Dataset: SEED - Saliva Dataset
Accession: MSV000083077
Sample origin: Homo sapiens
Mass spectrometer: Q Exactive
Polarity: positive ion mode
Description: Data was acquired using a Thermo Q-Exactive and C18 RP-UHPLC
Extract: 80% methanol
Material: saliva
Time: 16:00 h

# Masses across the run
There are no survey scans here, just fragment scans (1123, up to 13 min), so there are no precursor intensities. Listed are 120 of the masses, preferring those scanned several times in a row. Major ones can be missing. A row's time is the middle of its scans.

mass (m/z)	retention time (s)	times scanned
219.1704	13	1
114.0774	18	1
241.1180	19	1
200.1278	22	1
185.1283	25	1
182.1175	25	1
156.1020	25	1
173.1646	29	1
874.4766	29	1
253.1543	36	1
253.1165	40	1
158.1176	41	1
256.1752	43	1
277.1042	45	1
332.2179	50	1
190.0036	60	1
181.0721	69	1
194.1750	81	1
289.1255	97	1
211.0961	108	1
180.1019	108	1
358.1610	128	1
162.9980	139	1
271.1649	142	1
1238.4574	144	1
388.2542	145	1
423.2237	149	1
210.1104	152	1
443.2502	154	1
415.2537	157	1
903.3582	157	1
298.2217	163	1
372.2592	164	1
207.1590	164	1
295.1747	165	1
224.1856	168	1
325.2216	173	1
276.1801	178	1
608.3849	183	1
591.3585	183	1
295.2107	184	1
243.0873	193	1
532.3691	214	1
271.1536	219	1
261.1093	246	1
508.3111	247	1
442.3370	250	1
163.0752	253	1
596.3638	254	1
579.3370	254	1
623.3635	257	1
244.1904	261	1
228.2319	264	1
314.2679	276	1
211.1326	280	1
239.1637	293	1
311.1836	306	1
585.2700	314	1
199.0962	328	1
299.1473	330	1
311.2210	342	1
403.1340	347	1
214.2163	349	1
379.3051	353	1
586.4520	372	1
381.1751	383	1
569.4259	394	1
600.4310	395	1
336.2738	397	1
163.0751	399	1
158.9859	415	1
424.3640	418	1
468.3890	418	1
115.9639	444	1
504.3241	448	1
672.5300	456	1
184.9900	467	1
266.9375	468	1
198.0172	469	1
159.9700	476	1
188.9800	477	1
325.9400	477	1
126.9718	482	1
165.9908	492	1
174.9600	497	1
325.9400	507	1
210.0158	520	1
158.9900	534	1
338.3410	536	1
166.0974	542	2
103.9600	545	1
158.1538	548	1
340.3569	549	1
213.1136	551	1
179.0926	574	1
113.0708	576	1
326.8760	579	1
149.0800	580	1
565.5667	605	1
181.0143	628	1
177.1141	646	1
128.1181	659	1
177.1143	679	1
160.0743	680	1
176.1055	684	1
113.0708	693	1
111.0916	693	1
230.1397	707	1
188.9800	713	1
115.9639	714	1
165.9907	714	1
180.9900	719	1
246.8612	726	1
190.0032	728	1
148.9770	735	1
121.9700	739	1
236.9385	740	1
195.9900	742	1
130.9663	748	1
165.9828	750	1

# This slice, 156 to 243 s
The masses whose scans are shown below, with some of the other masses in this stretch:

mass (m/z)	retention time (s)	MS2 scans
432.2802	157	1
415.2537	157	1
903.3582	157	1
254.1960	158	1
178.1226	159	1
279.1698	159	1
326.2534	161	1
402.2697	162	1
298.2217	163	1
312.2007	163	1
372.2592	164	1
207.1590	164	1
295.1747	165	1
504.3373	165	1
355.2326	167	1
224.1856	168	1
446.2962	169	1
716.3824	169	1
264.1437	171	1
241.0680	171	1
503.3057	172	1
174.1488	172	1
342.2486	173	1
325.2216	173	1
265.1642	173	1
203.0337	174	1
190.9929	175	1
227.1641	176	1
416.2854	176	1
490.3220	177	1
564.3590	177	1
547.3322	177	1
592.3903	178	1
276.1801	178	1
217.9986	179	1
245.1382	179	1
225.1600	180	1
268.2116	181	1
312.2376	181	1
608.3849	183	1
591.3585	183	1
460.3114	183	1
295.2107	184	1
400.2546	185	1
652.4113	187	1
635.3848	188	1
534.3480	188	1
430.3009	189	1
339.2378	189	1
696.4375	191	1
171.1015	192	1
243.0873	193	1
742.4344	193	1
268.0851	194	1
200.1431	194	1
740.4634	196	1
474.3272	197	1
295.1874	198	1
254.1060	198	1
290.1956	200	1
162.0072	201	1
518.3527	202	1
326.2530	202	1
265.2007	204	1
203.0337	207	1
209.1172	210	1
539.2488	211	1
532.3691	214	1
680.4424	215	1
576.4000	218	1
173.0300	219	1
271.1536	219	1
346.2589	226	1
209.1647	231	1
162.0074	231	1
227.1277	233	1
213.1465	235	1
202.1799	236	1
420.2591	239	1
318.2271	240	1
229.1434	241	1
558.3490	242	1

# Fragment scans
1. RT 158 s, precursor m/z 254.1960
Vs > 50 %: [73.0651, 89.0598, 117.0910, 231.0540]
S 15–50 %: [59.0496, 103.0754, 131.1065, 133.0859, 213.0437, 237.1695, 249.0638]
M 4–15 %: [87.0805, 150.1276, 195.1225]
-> C11H28NO5+; most likely C11H24O5 as [M+NH4]+. No structure assigned.
Annotated peaks: m/z 59.0496 C3H7O+ | m/z 73.0651 C4H9O+ | m/z 87.0805 C5H11O+ | m/z 89.0598 C4H9O2+ | m/z 103.0754 C5H11O2+ | m/z 117.0910 C6H13O2+ | m/z 131.1065 C7H15O2+ | m/z 133.0859 C6H13O3+ | m/z 150.1276 C10H16N+ | m/z 195.1225 C8H19O5+ | m/z 237.1695 C11H25O5+

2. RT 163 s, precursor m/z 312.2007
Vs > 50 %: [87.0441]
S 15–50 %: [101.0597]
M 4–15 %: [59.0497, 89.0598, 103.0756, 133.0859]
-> Tentative composition C13H30NO7+.
Annotated peaks: m/z 59.0497 C3H7O+ | m/z 87.0441 C4H7O2+ | m/z 89.0598 C4H9O2+ | m/z 101.0597 C5H9O2+ | m/z 103.0756 C5H11O2+ | m/z 133.0859 C6H13O3+
Chance of each structure for C13H26O7 [M+NH4]+: COCCOCCOCCOCCOCCC(=O)OC 7% | COCCOCCOCCOCCOCCOC(C)=O 7% | none of these 86%

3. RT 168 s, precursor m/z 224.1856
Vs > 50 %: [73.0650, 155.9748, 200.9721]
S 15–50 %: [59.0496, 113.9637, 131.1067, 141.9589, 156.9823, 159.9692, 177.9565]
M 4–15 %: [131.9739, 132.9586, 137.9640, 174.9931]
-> C10H26NO4+; most likely C10H22O4 as [M+NH4]+. No structure assigned. Much of the strong signal is not assigned to this ion.

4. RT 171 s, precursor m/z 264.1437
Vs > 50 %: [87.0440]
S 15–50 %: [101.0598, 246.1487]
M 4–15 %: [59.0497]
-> Tentative composition C11H22NO6+.
Annotated peaks: m/z 59.0497 C3H7O+ | m/z 87.0440 C4H7O2+ | m/z 101.0598 C5H9O2+

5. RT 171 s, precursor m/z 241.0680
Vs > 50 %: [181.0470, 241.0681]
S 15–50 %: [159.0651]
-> [M+Na]+ of C9H14O6: triacetin, CC(=O)OCC(COC(C)=O)OC(C)=O. Class: Glycerolipids.
Annotated peaks: m/z 159.0651 C7H11O4+ | m/z 181.0470 C7H10NaO4+ | m/z 241.0681 precursor
Chance of each structure for C9H14O6 [M+Na]+: triacetin, CC(=O)OCC(COC(C)=O)OC(C)=O 90% | none of these 10%

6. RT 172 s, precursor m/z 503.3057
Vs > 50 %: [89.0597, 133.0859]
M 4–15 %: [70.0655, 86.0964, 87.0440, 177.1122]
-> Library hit: undecaethylene glycol; C22H46O12; [M+H]+; OCCOCCOCCOCCOCCOCCOCCOCCOCCOCCOCCO.
Annotated peaks: m/z 87.0440 C4H7O2+ | m/z 89.0597 C4H9O2+ from *CCOCCO | m/z 133.0859 C6H13O3+ from *CCOCCOCCO | m/z 177.1122 C8H17O4+ from *CCOCCOCCOCCO

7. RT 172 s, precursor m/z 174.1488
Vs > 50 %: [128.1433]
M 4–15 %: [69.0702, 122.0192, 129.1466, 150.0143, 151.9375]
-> C9H20NO2+; most likely C9H19NO2 as [M+H]+. No structure assigned. Class: Carboxylic acids and derivatives.
Annotated peaks: m/z 69.0702 C5H9+ | m/z 128.1433 C8H18N+

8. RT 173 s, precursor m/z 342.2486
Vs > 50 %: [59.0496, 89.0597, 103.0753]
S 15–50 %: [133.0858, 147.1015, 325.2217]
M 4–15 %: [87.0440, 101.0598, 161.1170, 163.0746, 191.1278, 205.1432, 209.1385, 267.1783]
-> C15H36NO7+; most likely C15H32O7 as [M+NH4]+. No structure assigned.
Annotated peaks: m/z 59.0496 C3H7O+ | m/z 87.0440 C4H7O2+ | m/z 89.0597 C4H9O2+ | m/z 101.0598 C5H9O2+ | m/z 103.0753 C5H11O2+ | m/z 133.0858 C6H13O3+ | m/z 147.1015 C7H15O3+ | m/z 161.1170 C8H17O3+ | m/z 163.0746 C10H11O2+ | m/z 209.1385 C9H21O5+ | m/z 325.2217 C15H33O7+
Chance of each structure for C15H32O7 [M+NH4]+: CCOCCOCCOCCOCCOCCOCCOC 11% | COCCOCCCOCCOCCOCCOCCOC (in silico) 8% | OCCCOCCCOCCCOCCOCCOCCO (in silico) 3% | none of these 78%

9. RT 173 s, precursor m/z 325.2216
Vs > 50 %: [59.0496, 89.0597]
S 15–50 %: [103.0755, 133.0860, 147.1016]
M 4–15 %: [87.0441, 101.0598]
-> Comes out with scan 8, and together they fit one molecule, C15H32O7, as [M+NH4]+ there and [M+H]+ here. So this ion is probably C15H33O7+.
Annotated peaks: m/z 59.0496 C3H7O+ | m/z 87.0441 C4H7O2+ | m/z 89.0597 C4H9O2+ | m/z 101.0598 C5H9O2+ | m/z 103.0755 C5H11O2+ | m/z 133.0860 C6H13O3+ | m/z 147.1016 C7H15O3+
Chance of each structure for C15H32O7 [M+H]+: OCCCOCCCOCCCOCCOCCOCCO (in silico) 6% | CCOCCOCCOCCOCCOCCOCCOC 5% | COCCOCCCOCCOCCOCCOCCOC (in silico) 3% | none of these 86%

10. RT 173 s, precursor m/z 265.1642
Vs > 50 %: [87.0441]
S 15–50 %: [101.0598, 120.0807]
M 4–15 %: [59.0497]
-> Ranked ion formulas (unconfirmed): C12H25O6+ 0.63. If right, neutral C12H24O6, [M+H]+. Assuming C12H25O6+: assigned product ions: 101.0598 C5H9O2+, 87.0441 C4H7O2+, 59.0497 C3H7O+.

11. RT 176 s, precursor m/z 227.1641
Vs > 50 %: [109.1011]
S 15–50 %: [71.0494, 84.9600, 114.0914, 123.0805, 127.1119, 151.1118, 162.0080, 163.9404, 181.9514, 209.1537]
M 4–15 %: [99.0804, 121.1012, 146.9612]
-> C13H23O3+; most likely C13H22O3 as [M+H]+. No structure assigned.
Annotated peaks: m/z 71.0494 C4H7O+ | m/z 99.0804 C6H11O+ | m/z 109.1011 C8H13+ | m/z 121.1012 C9H13+ | m/z 123.0805 C8H11O+ | m/z 127.1119 C8H15O+ | m/z 151.1118 C10H15O+ | m/z 209.1537 C13H21O2+
Chance of each structure for C13H22O3 [M+H]+: 6,6-dimethyl-2,5,10-undecanetrione, CC(=O)CCCC(C)(C)C(=O)CCC(C)=O 19% | none of these 81%

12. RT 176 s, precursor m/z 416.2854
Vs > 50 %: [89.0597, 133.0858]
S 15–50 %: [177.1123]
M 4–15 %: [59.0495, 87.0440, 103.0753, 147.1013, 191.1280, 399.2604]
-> C18H42NO9+; most likely C18H38O9 as [M+NH4]+. No structure assigned.
Annotated peaks: m/z 59.0495 C3H7O+ | m/z 87.0440 C4H7O2+ | m/z 89.0597 C4H9O2+ | m/z 103.0753 C5H11O2+ | m/z 133.0858 C6H13O3+ | m/z 147.1013 C7H15O3+ | m/z 177.1123 C8H17O4+ | m/z 191.1280 C9H19O4+ | m/z 399.2604 C18H39O9+
Chance of each structure for C18H38O9 [M+NH4]+: CC(O)COC(C)COCCOCCOCCOCCOCCOCCO (in silico) 13% | COCCOCCOCCOCCOCCOCCOCCOCCCO 5% | COCCOCCOCCOCCOCCOCCOCCOCCOC 5% | CC(CO)OCC(C)OCCOCCOCCOCCOCCOCCO (in silico) 3% | none of these 74%

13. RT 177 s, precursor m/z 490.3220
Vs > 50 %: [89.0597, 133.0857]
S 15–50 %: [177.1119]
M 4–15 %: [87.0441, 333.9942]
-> C21H48NO11+; most likely C21H44O11 as [M+NH4]+. No structure assigned.
Annotated peaks: m/z 87.0441 C4H7O2+ | m/z 89.0597 C4H9O2+ | m/z 133.0857 C6H13O3+ | m/z 177.1119 C8H17O4+

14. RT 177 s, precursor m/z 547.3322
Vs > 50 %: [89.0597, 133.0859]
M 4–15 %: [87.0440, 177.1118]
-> Likely dodecaethylene glycol, OCCOCCOCCOCCOCCOCCOCCOCCOCCOCCOCCOCCO (C24H50O13, [M+H]+).
Annotated peaks: m/z 87.0440 C4H7O2+ | m/z 89.0597 C4H9O2+ from *CCOCCO | m/z 133.0859 C6H13O3+ from *CCOCCOCCO | m/z 177.1118 C8H17O4+ from *CCOCCOCCOCCO
Chance of each structure for C24H50O13 [M+H]+: dodecaethylene glycol, OCCOCCOCCOCCOCCOCCOCCOCCOCCOCCOCCOCCO 84% | none of these 16%

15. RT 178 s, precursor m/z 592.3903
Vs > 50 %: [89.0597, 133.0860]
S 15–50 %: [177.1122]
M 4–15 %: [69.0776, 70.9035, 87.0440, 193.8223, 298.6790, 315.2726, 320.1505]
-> C26H58NO13+; most likely C26H54O13 as [M+NH4]+. No structure assigned.
Annotated peaks: m/z 87.0440 C4H7O2+ | m/z 89.0597 C4H9O2+ | m/z 133.0860 C6H13O3+ | m/z 177.1122 C8H17O4+ | m/z 320.1505 C17H22NO5+
Chance of each structure for C26H54O13 [M+NH4]+: CCOCCOCCOCCOCCOCCOCCOCCOCCOCCOCCOCCOCCO 43% | OCCOCCOCCOCCOCCOCCCCOCCOCCOCCOCCOCCOCCO 5% | none of these 52%

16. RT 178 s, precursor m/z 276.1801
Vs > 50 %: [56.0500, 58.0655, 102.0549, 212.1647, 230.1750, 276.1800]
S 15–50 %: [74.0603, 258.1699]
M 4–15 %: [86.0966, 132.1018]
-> C13H26NO5+; most likely C13H25NO5 as [M+H]+. No structure assigned. Class: Carboxylic acids and derivatives.
Annotated peaks: m/z 56.0500 C3H6N+ | m/z 58.0655 C3H8N+ | m/z 74.0603 C3H8NO+ | m/z 86.0966 C5H12N+ | m/z 102.0549 C4H8NO2+ | m/z 132.1018 C6H14NO2+ | m/z 212.1647 C12H22NO2+ | m/z 230.1750 C12H24NO3+ | m/z 258.1699 C13H24NO4+ | m/z 276.1800 precursor

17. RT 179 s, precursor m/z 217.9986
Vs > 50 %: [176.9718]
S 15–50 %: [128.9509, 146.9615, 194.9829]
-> Likely inorganic or metal-containing ion.

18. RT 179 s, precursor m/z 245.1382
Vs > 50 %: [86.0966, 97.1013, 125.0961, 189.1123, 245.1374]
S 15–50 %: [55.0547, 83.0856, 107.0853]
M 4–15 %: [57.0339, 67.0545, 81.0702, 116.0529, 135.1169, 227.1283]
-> Precursor loses H2O to 227.1283, C6H10O5 to 83.0856. Small ions: 135.1169 C10H15+, 125.0961 C8H13O+, 107.0853 C8H11+, 97.1013 C7H13+, 86.0966 C5H12N+, 83.0856 C6H11+, 81.0702 C6H9+, 67.0545 C5H7+, 57.0339 C3H5O+, 55.0547 C4H7+. Possible markers: 86.0966 (leucine or isoleucine immonium).

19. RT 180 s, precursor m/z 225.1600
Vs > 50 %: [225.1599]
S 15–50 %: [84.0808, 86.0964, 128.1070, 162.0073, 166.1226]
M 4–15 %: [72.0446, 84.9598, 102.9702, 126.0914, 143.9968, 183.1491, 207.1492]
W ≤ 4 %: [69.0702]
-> C12H21N2O2+; most likely C12H20N2O2 as [M+H]+. No structure assigned.
Annotated peaks: m/z 69.0702 C5H9+ | m/z 72.0446 C3H6NO+ | m/z 84.0808 C5H10N+ | m/z 86.0964 C5H12N+ | m/z 126.0914 C7H12NO+ | m/z 128.1070 C7H14NO+ | m/z 166.1226 C10H16NO+ | m/z 183.1491 C10H19N2O+ | m/z 207.1492 C12H19N2O+ | m/z 225.1599 precursor

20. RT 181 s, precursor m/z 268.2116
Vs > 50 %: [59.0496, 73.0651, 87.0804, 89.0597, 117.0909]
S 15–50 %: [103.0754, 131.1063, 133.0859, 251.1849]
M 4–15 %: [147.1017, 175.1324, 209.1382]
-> C12H30NO5+; most likely C12H26O5 as [M+NH4]+. No structure assigned. Class: Organooxygen compounds.
Annotated peaks: m/z 59.0496 C3H7O+ | m/z 73.0651 C4H9O+ | m/z 87.0804 C5H11O+ | m/z 89.0597 C4H9O2+ | m/z 103.0754 C5H11O2+ | m/z 117.0909 C6H13O2+ | m/z 131.1063 C7H15O2+ | m/z 133.0859 C6H13O3+ | m/z 147.1017 C7H15O3+ | m/z 175.1324 C9H19O3+ | m/z 209.1382 C9H21O5+ | m/z 251.1849 C12H27O5+

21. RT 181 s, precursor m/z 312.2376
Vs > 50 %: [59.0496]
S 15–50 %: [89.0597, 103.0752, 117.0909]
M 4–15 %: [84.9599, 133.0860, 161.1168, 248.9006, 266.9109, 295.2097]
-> C14H34NO6+; most likely C14H30O6 as [M+NH4]+. No structure assigned. Class: Organooxygen compounds.
Annotated peaks: m/z 59.0496 C3H7O+ | m/z 89.0597 C4H9O2+ | m/z 103.0752 C5H11O2+ | m/z 117.0909 C6H13O2+ | m/z 133.0860 C6H13O3+ | m/z 161.1168 C8H17O3+
Chance of each structure for C14H30O6 [M+NH4]+: COCCOCCCOCCCOCCOCCOC (in silico) 20% | none of these 80%

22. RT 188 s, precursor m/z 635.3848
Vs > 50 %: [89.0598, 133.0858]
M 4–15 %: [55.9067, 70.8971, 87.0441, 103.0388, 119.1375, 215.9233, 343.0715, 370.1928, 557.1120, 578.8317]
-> Likely HO-PEG14-OH, OCCOCCOCCOCCOCCOCCOCCOCCOCCOCCOCCOCCOCCOCCO (C28H58O15, [M+H]+).
Annotated peaks: m/z 87.0441 C4H7O2+ | m/z 89.0598 C4H9O2+ from *CCOCCO | m/z 103.0388 C4H7O3+ | m/z 133.0858 C6H13O3+ from *CCOCCOCCO
Chance of each structure for C28H58O15 [M+H]+: HO-PEG14-OH, OCCOCCOCCOCCOCCOCCOCCOCCOCCOCCOCCOCCOCCOCCO 80% | none of these 20%

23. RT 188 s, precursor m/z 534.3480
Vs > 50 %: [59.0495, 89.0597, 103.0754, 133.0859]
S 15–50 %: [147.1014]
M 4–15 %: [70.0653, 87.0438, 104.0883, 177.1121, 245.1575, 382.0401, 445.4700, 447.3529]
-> Likely COCCOCCOCCOCCOCCOCCOCCOCCOCCOCCOCCO (C23H48O12, [M+NH4]+).
Annotated peaks: m/z 59.0495 C3H7O+ | m/z 87.0438 C4H7O2+ | m/z 89.0597 C4H9O2+ | m/z 103.0754 C5H11O2+ from *CCOCCOC | m/z 133.0859 C6H13O3+ | m/z 147.1014 C7H15O3+ from *CCOCCOCCOC | m/z 177.1121 C8H17O4+
Chance of each structure for C23H48O12 [M+NH4]+: COCCOCCOCCOCCOCCOCCOCCOCCOCCOCCOCCO 72% | none of these 28%

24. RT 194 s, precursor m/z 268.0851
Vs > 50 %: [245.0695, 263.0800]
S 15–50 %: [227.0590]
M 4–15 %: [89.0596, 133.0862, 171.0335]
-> Small ions: 133.0862 C6H13O3+, 89.0596 C4H9O2+.

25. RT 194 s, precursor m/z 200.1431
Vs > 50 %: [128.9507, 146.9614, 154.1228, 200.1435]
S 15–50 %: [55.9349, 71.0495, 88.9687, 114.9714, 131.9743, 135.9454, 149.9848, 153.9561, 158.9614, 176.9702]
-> Likely inorganic or metal-containing ion.

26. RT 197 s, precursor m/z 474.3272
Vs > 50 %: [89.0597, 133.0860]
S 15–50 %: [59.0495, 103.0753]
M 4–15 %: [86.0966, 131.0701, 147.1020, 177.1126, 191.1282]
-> C21H48NO10+; most likely C21H44O10 as [M+NH4]+. No structure assigned. Class: Organooxygen compounds.
Annotated peaks: m/z 59.0495 C3H7O+ | m/z 89.0597 C4H9O2+ | m/z 103.0753 C5H11O2+ | m/z 131.0701 C6H11O3+ | m/z 133.0860 C6H13O3+ | m/z 147.1020 C7H15O3+ | m/z 177.1126 C8H17O4+ | m/z 191.1282 C9H19O4+
Chance of each structure for C21H44O10 [M+NH4]+: CCOCCOCCOCCOCCOCCOCCOCCOCCOCCOC 12% | none of these 88%

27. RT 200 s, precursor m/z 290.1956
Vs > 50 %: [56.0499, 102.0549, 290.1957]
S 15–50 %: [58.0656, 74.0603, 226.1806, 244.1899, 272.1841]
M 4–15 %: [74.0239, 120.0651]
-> C14H28NO5+; most likely C14H27NO5 as [M+H]+. No structure assigned. Class: Carboxylic acids and derivatives.
Annotated peaks: m/z 56.0499 C3H6N+ | m/z 58.0656 C3H8N+ | m/z 74.0239 C2H4NO2+ | m/z 74.0603 C3H8NO+ | m/z 102.0549 C4H8NO2+ | m/z 120.0651 C4H10NO3+ | m/z 226.1806 C13H24NO2+ | m/z 244.1899 C13H26NO3+ | m/z 290.1957 precursor
Chance of each structure for C14H27NO5 [M+H]+: NC(CCOCCCCCCCCCC(=O)O)C(=O)O (in silico) 16% | CC(O)C(NC(=O)CCCCCCCCCO)C(=O)O (in silico) 4% | none of these 80%

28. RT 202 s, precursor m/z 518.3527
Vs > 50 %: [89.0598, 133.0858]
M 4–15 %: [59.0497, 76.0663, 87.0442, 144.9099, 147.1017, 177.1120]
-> C23H52NO11+; most likely C23H48O11 as [M+NH4]+. No structure assigned.
Annotated peaks: m/z 59.0497 C3H7O+ | m/z 87.0442 C4H7O2+ | m/z 89.0598 C4H9O2+ | m/z 133.0858 C6H13O3+ | m/z 147.1017 C7H15O3+ | m/z 177.1120 C8H17O4+

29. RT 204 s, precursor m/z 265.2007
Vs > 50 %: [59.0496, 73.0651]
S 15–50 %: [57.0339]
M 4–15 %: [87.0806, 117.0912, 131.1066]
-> C13H29O5+; most likely C13H28O5 as [M+H]+. No structure assigned. Class: Organooxygen compounds.
Annotated peaks: m/z 57.0339 C3H5O+ | m/z 59.0496 C3H7O+ | m/z 73.0651 C4H9O+ | m/z 87.0806 C5H11O+ | m/z 117.0912 C6H13O2+ | m/z 131.1066 C7H15O2+
Chance of each structure for C13H28O5 [M+H]+: 3-[3-[3-(3-methoxypropoxy)propoxy]propoxy]propan-1-ol, COCCCOCCCOCCCOCCCO 14% | CCOCCOCCCOCCCOCCCO (in silico) 5% | none of these 81%

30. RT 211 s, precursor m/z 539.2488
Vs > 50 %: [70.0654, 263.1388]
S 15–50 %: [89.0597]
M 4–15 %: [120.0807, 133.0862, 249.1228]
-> The ion is C28H35N4O7+.
Annotated peaks: m/z 70.0654 C4H8N+ | m/z 120.0807 C8H10N+ | m/z 249.1228 C13H17N2O3+ | m/z 263.1388 C14H19N2O3+

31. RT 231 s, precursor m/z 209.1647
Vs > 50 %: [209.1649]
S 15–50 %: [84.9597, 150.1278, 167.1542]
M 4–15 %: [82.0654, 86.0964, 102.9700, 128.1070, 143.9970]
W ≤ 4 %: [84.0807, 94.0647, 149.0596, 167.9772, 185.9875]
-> C12H21N2O+; most likely C12H20N2O as [M+H]+. No structure assigned.
Annotated peaks: m/z 82.0654 C5H8N+ | m/z 84.0807 C5H10N+ | m/z 86.0964 C5H12N+ | m/z 94.0647 C6H8N+ | m/z 128.1070 C7H14NO+ | m/z 150.1278 C10H16N+ | m/z 167.1542 C10H19N2+ | m/z 209.1649 precursor

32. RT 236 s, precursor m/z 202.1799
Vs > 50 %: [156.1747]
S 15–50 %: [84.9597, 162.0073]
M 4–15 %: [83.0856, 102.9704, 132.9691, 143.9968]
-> C11H24NO2+; most likely C11H23NO2 as [M+H]+. No structure assigned.
Annotated peaks: m/z 83.0856 C6H11+ | m/z 156.1747 C10H22N+
Chance of each structure for C11H23NO2 [M+H]+: 2-aminoundecanoic acid, CCCCCCCCCC(N)C(=O)O 45% | CC(C)CCCCCCC(N)C(=O)O (in silico) 7% | none of these 48%

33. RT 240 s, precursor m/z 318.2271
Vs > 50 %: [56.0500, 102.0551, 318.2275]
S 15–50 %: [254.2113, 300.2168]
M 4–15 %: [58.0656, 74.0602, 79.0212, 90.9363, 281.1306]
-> C16H32NO5+; most likely C16H31NO5 as [M+H]+. No structure assigned.
Annotated peaks: m/z 56.0500 C3H6N+ | m/z 58.0656 C3H8N+ | m/z 74.0602 C3H8NO+ | m/z 102.0551 C4H8NO2+ | m/z 254.2113 C15H28NO2+ | m/z 300.2168 C16H30NO4+ | m/z 318.2275 precursor

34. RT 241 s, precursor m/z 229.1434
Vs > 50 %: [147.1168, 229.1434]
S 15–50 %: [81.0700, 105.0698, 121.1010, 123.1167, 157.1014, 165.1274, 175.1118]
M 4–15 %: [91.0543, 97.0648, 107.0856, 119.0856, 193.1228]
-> C12H20O4, [M+H]+: FA 12:2;O2 or an isomer (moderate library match).
Annotated peaks: m/z 81.0700 C6H9+ | m/z 91.0543 C7H7+ | m/z 97.0648 C6H9O+ | m/z 105.0698 C8H9+ | m/z 107.0856 C8H11+ | m/z 119.0856 C9H11+ | m/z 121.1010 C9H13+ | m/z 123.1167 C9H15+ | m/z 147.1168 C11H15+ | m/z 157.1014 C12H13+ | m/z 165.1274 C11H17O+ | m/z 175.1118 C12H15O+ | m/z 193.1228 C12H17O2+ | m/z 229.1434 precursor

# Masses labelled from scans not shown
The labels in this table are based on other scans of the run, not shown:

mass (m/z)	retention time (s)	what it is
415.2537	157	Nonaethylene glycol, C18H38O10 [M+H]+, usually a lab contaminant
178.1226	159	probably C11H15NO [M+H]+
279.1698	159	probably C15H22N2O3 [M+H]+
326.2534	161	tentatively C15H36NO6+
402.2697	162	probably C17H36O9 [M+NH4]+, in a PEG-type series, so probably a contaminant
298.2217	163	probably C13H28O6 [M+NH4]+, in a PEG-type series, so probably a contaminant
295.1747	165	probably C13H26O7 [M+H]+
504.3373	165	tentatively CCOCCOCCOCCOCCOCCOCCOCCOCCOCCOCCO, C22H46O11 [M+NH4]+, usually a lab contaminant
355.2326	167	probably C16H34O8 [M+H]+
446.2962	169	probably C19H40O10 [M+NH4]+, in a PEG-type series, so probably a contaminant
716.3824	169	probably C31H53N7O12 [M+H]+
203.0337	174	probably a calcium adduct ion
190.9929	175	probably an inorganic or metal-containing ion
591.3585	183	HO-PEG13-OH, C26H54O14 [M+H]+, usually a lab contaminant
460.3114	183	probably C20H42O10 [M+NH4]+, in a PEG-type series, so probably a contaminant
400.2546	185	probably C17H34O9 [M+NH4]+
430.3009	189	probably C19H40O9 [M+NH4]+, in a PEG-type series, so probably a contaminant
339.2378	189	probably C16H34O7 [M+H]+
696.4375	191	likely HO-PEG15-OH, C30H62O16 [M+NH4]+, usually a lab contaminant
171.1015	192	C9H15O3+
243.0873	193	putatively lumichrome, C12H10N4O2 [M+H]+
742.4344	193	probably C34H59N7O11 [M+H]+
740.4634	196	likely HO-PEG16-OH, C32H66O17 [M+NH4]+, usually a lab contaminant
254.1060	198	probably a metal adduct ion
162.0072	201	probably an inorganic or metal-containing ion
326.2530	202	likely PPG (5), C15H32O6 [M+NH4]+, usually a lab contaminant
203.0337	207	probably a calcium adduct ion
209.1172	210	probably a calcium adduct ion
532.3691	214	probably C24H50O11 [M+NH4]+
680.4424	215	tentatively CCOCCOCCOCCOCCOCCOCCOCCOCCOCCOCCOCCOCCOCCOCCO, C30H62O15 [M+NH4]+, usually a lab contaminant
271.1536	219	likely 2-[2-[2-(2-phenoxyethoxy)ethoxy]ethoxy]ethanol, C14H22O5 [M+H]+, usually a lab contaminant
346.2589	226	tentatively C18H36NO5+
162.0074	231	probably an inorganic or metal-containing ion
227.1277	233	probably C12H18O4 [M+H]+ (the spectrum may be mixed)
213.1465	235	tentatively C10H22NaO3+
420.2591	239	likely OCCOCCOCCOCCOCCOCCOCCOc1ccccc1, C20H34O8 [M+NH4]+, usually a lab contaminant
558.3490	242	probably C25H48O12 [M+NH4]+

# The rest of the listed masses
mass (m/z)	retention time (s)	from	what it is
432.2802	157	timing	probably [M+NH4]+ of the molecule that gives 415.2537 (Nonaethylene glycol), usually a lab contaminant
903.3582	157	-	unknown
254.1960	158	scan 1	probably C11H24O5 [M+NH4]+, in a PEG-type series, so probably a contaminant
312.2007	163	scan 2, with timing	probably [M+NH4]+ of the molecule that gives 295.1747 (C13H26O7)
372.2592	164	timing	probably [M+NH4]+ of the molecule that gives 355.2326 (C16H34O8)
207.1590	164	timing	probably [M+H]+ of the molecule that gives 224.1856 (C10H22O4)
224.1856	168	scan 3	probably C10H22O4 [M+NH4]+ (the spectrum may be mixed)
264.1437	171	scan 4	tentatively C11H22NO6+
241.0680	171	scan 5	triacetin, C9H14O6 [M+Na]+
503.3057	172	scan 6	putatively undecaethylene glycol, C22H46O12 [M+H]+, usually a lab contaminant
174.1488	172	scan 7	probably C9H19NO2 [M+H]+
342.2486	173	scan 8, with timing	probably [M+NH4]+ of the molecule that gives 325.2216 (C15H32O7)
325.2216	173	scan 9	probably C15H32O7 [M+H]+
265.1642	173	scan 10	unknown
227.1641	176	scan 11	probably C13H22O3 [M+H]+
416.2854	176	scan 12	probably C18H38O9 [M+NH4]+, in a PEG-type series, so probably a contaminant
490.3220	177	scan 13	probably C21H44O11 [M+NH4]+, in a PEG-type series, so probably a contaminant
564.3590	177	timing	probably [M+NH4]+ of the molecule that gives 547.3322 (likely dodecaethylene glycol), usually a lab contaminant
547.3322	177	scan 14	likely dodecaethylene glycol, C24H50O13 [M+H]+, usually a lab contaminant
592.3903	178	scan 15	probably C26H54O13 [M+NH4]+
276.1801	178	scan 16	probably C13H25NO5 [M+H]+
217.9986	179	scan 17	probably an inorganic or metal-containing ion
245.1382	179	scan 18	unknown
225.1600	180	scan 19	probably C12H20N2O2 [M+H]+
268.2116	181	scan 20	probably C12H26O5 [M+NH4]+
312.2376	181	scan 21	probably C14H30O6 [M+NH4]+
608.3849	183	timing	probably [M+NH4]+ of the molecule that gives 591.3585 (HO-PEG13-OH), usually a lab contaminant
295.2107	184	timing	probably [M+H]+ of the molecule that gives 312.2376 (C14H30O6)
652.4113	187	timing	probably [M+NH4]+ of the molecule that gives 635.3848 (likely HO-PEG14-OH), usually a lab contaminant
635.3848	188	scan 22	likely HO-PEG14-OH, C28H58O15 [M+H]+, usually a lab contaminant
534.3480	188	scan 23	likely COCCOCCOCCOCCOCCOCCOCCOCCOCCOCCOCCO, C23H48O12 [M+NH4]+, usually a lab contaminant
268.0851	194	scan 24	unknown
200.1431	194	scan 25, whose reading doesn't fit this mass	unknown
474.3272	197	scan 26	probably C21H44O10 [M+NH4]+, in a PEG-type series, so probably a contaminant
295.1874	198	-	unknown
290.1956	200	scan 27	probably C14H27NO5 [M+H]+
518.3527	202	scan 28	probably C23H48O11 [M+NH4]+, in a PEG-type series, so probably a contaminant
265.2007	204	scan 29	probably C13H28O5 [M+H]+
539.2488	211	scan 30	C28H35N4O7+
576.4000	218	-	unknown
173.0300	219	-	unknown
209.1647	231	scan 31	probably C12H20N2O [M+H]+
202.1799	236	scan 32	probably C11H23NO2 [M+H]+
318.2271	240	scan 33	probably C16H31NO5 [M+H]+
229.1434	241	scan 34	tentatively FA 12:2;O2 or an isomer, C12H20O4 [M+H]+

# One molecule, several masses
- At 157 s, 2 masses probably come from one molecule, Nonaethylene glycol (C18H38O10), usually a lab contaminant: 415.2537 [M+H]+ and 432.2802 [M+NH4]+.
- At 165 s, 2 masses probably come from one molecule, C13H26O7: 295.1747 [M+H]+ and 312.2007 [M+NH4]+.
- At 167 s, 2 masses probably come from one molecule, C16H34O8: 355.2326 [M+H]+ and 372.2592 [M+NH4]+.
- At 168 s, 2 masses probably come from one molecule, C10H22O4: 224.1856 [M+NH4]+ and 207.1590 [M+H]+.
- At 173 s, 2 masses probably come from one molecule, C15H32O7: 325.2216 [M+H]+ and 342.2486 [M+NH4]+.
- At 177 s, 2 masses probably come from one molecule, likely dodecaethylene glycol (C24H50O13), usually a lab contaminant: 547.3322 [M+H]+ and 564.3590 [M+NH4]+.
- At 181 s, 2 masses probably come from one molecule, C14H30O6: 312.2376 [M+NH4]+ and 295.2107 [M+H]+.
- At 183 s, 2 masses probably come from one molecule, HO-PEG13-OH (C26H54O14), usually a lab contaminant: 591.3585 [M+H]+ and 608.3849 [M+NH4]+.
- At 188 s, 2 masses probably come from one molecule, likely HO-PEG14-OH (C28H58O15), usually a lab contaminant: 635.3848 [M+H]+ and 652.4113 [M+NH4]+.